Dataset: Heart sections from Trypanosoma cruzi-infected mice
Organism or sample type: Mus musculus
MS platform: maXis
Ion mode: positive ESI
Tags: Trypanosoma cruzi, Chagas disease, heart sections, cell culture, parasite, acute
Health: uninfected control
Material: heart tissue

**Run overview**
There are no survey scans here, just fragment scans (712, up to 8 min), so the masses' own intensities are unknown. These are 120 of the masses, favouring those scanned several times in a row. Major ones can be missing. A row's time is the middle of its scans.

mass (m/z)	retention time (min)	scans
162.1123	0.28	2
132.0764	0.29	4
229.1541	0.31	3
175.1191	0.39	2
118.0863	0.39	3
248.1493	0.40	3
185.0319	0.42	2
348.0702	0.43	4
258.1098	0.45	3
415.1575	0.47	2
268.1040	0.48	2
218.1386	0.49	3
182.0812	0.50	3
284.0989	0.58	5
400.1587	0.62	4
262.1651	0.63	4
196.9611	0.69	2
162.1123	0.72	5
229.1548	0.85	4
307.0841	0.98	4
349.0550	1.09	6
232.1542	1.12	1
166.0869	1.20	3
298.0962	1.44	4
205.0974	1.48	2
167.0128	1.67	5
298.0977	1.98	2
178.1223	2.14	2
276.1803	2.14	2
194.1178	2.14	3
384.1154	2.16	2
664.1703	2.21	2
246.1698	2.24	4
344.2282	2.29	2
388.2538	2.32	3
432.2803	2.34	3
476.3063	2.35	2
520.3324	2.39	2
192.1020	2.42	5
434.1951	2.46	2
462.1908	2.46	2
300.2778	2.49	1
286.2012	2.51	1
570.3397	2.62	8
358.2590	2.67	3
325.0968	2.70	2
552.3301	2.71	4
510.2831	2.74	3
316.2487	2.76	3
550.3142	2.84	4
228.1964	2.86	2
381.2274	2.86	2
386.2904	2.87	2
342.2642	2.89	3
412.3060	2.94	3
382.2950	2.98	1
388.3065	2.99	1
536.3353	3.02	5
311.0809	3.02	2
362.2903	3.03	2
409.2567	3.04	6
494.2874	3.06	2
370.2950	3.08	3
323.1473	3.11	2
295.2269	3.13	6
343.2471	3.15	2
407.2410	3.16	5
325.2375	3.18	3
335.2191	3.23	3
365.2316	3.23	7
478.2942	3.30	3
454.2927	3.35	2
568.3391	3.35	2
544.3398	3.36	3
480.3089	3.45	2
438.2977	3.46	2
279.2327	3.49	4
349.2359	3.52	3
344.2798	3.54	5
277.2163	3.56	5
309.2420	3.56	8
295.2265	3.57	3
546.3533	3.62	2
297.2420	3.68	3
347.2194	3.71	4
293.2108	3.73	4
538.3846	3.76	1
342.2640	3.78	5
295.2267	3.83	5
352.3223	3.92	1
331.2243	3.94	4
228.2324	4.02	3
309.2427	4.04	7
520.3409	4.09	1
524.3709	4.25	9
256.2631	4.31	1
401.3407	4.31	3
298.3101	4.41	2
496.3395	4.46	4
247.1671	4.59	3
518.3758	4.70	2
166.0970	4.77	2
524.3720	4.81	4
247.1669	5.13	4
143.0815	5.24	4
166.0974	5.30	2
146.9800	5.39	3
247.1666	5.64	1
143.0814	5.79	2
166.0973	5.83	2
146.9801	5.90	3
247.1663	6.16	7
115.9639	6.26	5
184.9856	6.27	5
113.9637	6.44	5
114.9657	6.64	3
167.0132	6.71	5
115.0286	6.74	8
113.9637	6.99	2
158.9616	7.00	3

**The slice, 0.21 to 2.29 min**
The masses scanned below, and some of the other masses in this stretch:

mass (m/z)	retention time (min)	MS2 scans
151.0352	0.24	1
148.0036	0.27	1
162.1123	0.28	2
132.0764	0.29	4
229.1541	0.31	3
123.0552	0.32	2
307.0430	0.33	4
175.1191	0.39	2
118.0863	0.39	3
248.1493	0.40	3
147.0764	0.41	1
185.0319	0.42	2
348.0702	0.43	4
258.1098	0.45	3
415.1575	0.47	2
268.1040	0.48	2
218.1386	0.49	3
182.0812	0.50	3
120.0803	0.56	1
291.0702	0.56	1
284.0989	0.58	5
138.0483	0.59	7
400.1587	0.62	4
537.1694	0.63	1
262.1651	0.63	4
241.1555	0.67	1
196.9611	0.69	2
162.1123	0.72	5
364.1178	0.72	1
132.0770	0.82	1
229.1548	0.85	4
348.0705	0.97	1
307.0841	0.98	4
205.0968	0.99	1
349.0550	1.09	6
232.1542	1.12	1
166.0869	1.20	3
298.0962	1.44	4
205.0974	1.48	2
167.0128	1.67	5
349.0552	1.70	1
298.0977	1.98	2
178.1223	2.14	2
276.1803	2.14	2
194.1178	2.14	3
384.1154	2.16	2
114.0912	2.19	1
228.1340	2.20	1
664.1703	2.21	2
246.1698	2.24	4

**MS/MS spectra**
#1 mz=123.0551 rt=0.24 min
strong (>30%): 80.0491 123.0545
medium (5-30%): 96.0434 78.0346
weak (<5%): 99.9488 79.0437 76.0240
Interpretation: Likely Nicotinamide, NC(=O)c1cccnc1 (C6H6N2O, [M+H]+). Estimated probability 0.90. Class: Pyridines and derivatives.
Annotated peaks:
  78.0346 = C5H4N+
  80.0491 = C5H6N+
  96.0434 = C5H6NO+
  123.0545 = C6H7N2O+ (precursor)
Candidates for C6H6N2O [M+H]+, with the chance of each:
  Nicotinamide, NC(=O)c1cccnc1 0.90
  other 0.10

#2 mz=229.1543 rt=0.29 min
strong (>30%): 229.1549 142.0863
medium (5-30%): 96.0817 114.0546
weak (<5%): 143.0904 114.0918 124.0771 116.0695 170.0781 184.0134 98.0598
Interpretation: Tentatively Tmap, CC(C(=O)N1CCCC1C(=O)[O-])[N+](C)(C)C (C11H21N2O3, [M]+). Estimated probability 0.69.
Annotated peaks:
  114.0546 = C5H8NO2+
  114.0918 = C6H12NO+
  116.0695 = C5H10NO2+
  142.0863 = C7H12NO2+
  229.1549 = C11H21N2O3+ (precursor)
Candidates, with the chance of each:
  Tmap, CC(C(=O)N1CCCC1C(=O)[O-])[N+](C)(C)C as [M]+ 0.69
  C[N+](C)(C)CCC(=O)N1CCCC1C(=O)O as [M]+ (in silico) 0.03
  other 0.28

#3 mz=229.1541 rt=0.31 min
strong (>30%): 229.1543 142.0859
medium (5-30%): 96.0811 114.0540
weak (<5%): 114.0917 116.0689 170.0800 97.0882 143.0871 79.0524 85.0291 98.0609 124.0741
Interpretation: Tentatively Tmap, CC(C(=O)N1CCCC1C(=O)[O-])[N+](C)(C)C (C11H21N2O3, [M]+). Estimated probability 0.69.
Annotated peaks:
  96.0811 = C6H10N+
  114.0540 = C5H8NO2+
  114.0917 = C6H12NO+
  142.0859 = C7H12NO2+
  170.0800 = C8H12NO3+
  229.1543 = C11H21N2O3+ (precursor)
Candidates, with the chance of each:
  Tmap, CC(C(=O)N1CCCC1C(=O)[O-])[N+](C)(C)C as [M]+ 0.69
  C[N+](C)(C)CCC(=O)N1CCCC1C(=O)O as [M]+ (in silico) 0.03
  other 0.28

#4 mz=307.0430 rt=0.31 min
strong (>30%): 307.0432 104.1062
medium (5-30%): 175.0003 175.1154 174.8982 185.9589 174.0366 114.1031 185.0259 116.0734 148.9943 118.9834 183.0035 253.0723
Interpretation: Mass differences fit C5H8O4 to 175.0003. Low-mass fragments fit 104.1062 C5H14NO+. Commonly read as 104.1062 (choline), though other structures fit.

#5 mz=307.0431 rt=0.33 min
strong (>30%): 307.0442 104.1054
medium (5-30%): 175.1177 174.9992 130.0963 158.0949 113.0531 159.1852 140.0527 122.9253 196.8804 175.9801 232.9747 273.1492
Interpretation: Not annotated.

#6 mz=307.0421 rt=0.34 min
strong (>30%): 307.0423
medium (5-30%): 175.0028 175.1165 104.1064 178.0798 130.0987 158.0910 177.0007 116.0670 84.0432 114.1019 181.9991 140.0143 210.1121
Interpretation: Tentative composition C12H12NaO8+.

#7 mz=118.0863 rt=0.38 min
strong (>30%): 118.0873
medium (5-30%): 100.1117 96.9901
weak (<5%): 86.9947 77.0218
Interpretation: The ion is C5H12NO2+.

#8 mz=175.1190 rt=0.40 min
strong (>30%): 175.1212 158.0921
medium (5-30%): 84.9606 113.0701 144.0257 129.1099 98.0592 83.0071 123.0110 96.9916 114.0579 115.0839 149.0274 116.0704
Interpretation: Mass differences fit NH3 to 158.0921. Low-mass fragments fit 116.0704 C5H10NO2+, 113.0701 C5H9N2O+.

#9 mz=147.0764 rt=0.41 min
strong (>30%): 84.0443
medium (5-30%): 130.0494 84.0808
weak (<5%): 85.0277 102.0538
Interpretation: Level 2: Glutamine | C5H10N2O3 | [M+H]+ | N=C(O)CCC(N)C(=O)O.
Annotated peaks:
  84.0443 = C4H6NO+
  85.0277 = C4H5O2+
  102.0538 = C4H8NO2+
  130.0494 = C5H8NO3+

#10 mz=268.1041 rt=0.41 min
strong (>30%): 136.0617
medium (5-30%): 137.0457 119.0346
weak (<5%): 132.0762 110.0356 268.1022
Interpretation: Likely Adenosine, Nc1ncnc2c1ncn2C1OC(CO)C(O)C1O (C10H13N5O4, [M+H]+). Estimated probability 0.84.
Annotated peaks:
  136.0617 = C5H6N5+ protonated adenine
  137.0457 = C5H5N4O+
  268.1022 = C10H14N5O4+ (precursor)
Candidates for C10H13N5O4 [M+H]+, with the chance of each:
  Adenosine, Nc1ncnc2c1ncn2C1OC(CO)C(O)C1O 0.84
  other 0.16

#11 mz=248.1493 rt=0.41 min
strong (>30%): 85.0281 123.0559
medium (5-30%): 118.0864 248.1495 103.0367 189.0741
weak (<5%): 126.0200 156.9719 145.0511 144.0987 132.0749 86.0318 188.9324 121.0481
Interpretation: A weak lead: CAR 4:0;O, C11H21NO5, [M+H]+. A better scan would help confirm this. Estimated probability 0.61.
Annotated peaks:
  85.0281 = C4H5O2+
  118.0864 = C5H12NO2+
  248.1495 = C11H22NO5+ (precursor)

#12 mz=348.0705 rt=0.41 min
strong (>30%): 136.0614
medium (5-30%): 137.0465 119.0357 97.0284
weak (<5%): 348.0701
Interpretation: Likely adenosine 5'-monophosphate, Nc1ncnc2c1ncn2C1OC(COP(=O)(O)O)C(O)C1O (C10H14N5O7P, [M+H]+). Estimated probability 0.81.
Annotated peaks:
  97.0284 = C5H5O2+
  119.0357 = C5H3N4+
  136.0614 = C5H6N5+ protonated adenine
  348.0701 = C10H15N5O7P+ (precursor)
Candidates for C10H14N5O7P [M+H]+, with the chance of each:
  adenosine 5'-monophosphate, Nc1ncnc2c1ncn2C1OC(COP(=O)(O)O)C(O)C1O 0.81
  3'-AMP, Nc1ncnc2c1ncn2C1OC(CO)C(OP(=O)(O)O)C1O 0.03
  other 0.16

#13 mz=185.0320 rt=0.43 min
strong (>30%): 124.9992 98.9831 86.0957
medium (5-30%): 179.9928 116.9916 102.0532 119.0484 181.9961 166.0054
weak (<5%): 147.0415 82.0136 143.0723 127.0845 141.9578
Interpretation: Comes out with scan 9, and together they fit one molecule, C5H10N2O3, as [M+H]+ there and [M+K]+ here. Likely Glutamine, NC(=O)CCC(N)C(=O)O (C5H10N2O3, [M+K]+). This ion alone may not settle the call. Estimated probability 0.74.
Annotated peaks:
  124.9992 = C4H6KO2+

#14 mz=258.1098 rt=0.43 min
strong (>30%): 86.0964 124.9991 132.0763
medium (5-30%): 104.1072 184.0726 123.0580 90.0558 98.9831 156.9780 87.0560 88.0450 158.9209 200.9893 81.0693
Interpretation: Tentative composition C8H21NO6P+. Estimated probability 0.86.
Annotated peaks:
  81.0693 = C6H9+
  86.0964 = C5H12N+
  98.9831 = H4O4P+
  104.1072 = C5H14NO+
  124.9991 = C2H6O4P+
  184.0726 = C5H15NO4P+

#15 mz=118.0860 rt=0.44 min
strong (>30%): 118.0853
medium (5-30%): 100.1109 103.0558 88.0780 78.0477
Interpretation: Tentative composition C5H12NO2+.

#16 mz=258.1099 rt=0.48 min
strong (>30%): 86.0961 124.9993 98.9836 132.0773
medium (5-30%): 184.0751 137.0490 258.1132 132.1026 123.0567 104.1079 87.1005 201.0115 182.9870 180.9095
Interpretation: The ion is C8H21NO6P+. A better scan would help confirm this. Estimated probability 0.98.
Annotated peaks:
  86.0961 = C5H12N+
  98.9836 = H4O4P+
  124.9993 = C2H6O4P+
  132.1026 = C6H14NO2+

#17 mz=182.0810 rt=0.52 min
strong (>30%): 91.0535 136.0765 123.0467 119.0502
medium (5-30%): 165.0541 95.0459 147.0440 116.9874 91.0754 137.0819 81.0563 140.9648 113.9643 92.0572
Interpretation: Likely Tyrosine, NC(Cc1ccc(O)cc1)C(=O)O (C9H11NO3, [M+H]+). Estimated probability 0.83. Class: Carboxylic acids and derivatives. A better scan would help confirm this.
Annotated peaks:
  91.0535 = C7H7+ benzyl/tropylium
  136.0765 = C8H10NO+ tyrosine immonium
  147.0440 = C9H7O2+
  165.0541 = C9H9O3+
Candidates for C9H11NO3 [M+H]+, with the chance of each:
  Tyrosine, NC(Cc1ccc(O)cc1)C(=O)O 0.83
  other 0.17

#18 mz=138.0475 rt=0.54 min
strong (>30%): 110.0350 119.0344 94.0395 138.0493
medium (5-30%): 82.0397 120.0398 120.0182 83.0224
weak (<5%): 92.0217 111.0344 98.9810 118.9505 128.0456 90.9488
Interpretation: Tentative composition C7H9NP+. May be an in-source fragment.

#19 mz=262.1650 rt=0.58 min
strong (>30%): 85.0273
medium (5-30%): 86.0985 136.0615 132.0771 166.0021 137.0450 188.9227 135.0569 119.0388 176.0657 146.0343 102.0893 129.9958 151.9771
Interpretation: The ion is C12H24NO5+. A better scan would help confirm this. Estimated probability 0.93.
Annotated peaks:
  85.0273 = C4H5O2+
  137.0450 = C4H9O5+

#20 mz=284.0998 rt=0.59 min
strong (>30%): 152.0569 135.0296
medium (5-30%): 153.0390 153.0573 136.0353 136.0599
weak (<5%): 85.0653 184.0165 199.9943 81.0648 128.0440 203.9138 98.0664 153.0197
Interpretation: Tentatively Guanosine, Nc1nc2c(ncn2C2OC(CO)C(O)C2O)c(=O)[nH]1 (C10H13N5O5, [M+H]+). Estimated probability 0.70.
Annotated peaks:
  85.0653 = C5H9O+
  135.0296 = C5H3N4O+
  136.0599 = C4H10NO4+
  152.0569 = C5H6N5O+
Candidates for C10H13N5O5 [M+H]+, with the chance of each:
  Guanosine, Nc1nc2c(ncn2C2OC(CO)C(O)C2O)c(=O)[nH]1 0.70
  other 0.30

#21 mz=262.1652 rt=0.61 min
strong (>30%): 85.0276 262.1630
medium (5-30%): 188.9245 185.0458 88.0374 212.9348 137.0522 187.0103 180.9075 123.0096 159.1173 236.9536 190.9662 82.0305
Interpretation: The ion is C12H24NO5+. A better scan would help confirm this. Estimated probability 0.94.
Annotated peaks:
  85.0276 = C4H5O2+
  262.1630 = C12H24NO5+ (precursor)

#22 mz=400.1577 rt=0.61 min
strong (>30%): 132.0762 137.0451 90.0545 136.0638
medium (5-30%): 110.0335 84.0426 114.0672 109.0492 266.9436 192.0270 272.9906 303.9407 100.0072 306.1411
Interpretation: Low-mass fragments fit 109.0492 C3H9O4+, 90.0545 C3H8NO2+.

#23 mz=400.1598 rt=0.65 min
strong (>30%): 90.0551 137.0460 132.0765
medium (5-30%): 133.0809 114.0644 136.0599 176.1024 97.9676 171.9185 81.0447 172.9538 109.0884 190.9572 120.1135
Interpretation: Low-mass fragments fit 120.1135 C4H14N3O+, 90.0551 C3H8NO2+, 81.0447 C4H5N2+.

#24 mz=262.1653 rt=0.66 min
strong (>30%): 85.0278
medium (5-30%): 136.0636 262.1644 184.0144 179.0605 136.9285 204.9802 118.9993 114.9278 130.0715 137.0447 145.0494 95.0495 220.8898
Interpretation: The ion is C12H24NO5+. A better scan would help confirm this.

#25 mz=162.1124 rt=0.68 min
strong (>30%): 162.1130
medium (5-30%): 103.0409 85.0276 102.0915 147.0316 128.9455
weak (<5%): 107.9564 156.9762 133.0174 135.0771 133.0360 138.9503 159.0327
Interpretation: The ion is C7H16NO3+. A better scan would help confirm this.

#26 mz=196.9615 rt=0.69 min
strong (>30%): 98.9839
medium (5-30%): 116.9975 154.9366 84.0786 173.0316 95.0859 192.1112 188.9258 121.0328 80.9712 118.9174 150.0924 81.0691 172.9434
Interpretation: Likely inorganic or metal-containing ion. A better scan would help confirm this. Estimated probability 0.75.

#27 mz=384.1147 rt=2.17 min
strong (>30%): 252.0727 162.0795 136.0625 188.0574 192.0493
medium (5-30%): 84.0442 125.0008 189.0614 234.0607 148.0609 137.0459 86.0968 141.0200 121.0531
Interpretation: Level 3: C14H17N5O8 | [M+H]+ | S-N6-succinyladenosine or isomer | OC1C(O)C(CO)OC1n1cnc2c(NC(CC(=O)O)C(=O)O)ncnc21.
Annotated peaks:
  162.0795 = C9H10N2O+•
  192.0493 = C6H10NO6+
  252.0727 = C9H10N5O4+

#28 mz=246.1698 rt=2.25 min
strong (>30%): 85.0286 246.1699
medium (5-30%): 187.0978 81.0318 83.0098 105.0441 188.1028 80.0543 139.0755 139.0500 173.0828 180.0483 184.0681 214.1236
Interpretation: The ion is C12H24NO4+. Estimated probability 0.97.
Annotated peaks:
  85.0286 = C4H5O2+
  246.1699 = C12H24NO4+ (precursor)

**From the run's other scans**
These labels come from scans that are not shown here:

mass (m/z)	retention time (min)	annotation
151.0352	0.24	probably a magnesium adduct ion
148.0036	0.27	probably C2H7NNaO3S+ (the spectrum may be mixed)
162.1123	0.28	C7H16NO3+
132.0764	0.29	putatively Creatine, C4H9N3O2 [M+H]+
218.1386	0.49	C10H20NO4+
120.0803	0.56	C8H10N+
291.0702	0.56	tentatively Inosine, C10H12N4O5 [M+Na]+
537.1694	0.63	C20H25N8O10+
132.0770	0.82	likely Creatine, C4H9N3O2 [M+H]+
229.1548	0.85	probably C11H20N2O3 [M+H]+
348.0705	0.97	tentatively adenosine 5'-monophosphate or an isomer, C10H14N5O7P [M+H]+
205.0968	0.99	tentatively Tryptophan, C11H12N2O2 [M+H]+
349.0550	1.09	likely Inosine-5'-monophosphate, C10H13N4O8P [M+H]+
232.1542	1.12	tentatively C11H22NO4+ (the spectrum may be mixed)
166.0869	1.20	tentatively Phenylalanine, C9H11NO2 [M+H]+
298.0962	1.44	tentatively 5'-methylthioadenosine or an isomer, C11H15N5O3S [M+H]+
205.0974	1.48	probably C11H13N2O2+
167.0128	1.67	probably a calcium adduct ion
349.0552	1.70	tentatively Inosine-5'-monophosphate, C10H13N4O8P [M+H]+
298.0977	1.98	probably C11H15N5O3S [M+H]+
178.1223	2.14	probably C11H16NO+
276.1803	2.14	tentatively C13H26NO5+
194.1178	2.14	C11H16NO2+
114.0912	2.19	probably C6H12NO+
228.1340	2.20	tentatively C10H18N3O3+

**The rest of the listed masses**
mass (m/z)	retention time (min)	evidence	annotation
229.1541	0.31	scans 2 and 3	tentatively Tmap, C11H21N2O3 [M]+
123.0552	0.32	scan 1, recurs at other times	likely Nicotinamide, C6H6N2O [M+H]+ (perhaps background, or a peak's tail)
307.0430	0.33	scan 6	tentatively C12H12NaO8+
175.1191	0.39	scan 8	unknown
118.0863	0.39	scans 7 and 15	probably C5H12NO2+
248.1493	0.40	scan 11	tentatively CAR 4:0;O, C11H21NO5 [M+H]+
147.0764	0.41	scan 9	putatively Glutamine, C5H10N2O3 [M+H]+
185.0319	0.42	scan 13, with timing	probably [M+K]+ of the molecule that gives 147.0764 (putatively Glutamine)
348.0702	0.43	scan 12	likely adenosine 5'-monophosphate, C10H14N5O7P [M+H]+
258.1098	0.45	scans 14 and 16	tentatively C8H21NO6P+
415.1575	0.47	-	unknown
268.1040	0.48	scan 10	likely Adenosine, C10H13N5O4 [M+H]+
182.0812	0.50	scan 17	likely Tyrosine, C9H11NO3 [M+H]+
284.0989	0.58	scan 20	tentatively Guanosine, C10H13N5O5 [M+H]+
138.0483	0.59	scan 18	tentatively C7H9NP+
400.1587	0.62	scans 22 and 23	unknown
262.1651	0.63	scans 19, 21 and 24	probably C12H24NO5+
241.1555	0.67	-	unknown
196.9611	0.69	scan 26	probably an inorganic or metal-containing ion
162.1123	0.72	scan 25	probably C7H16NO3+
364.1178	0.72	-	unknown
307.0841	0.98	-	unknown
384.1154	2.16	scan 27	tentatively S-N6-succinyladenosine or an isomer, C14H17N5O8 [M+H]+
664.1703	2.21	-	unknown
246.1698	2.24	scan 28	C12H24NO4+

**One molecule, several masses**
- At 0.41 min, 2 masses probably come from one molecule, putatively Glutamine (C5H10N2O3): 147.0764 [M+H]+ and 185.0319 [M+K]+.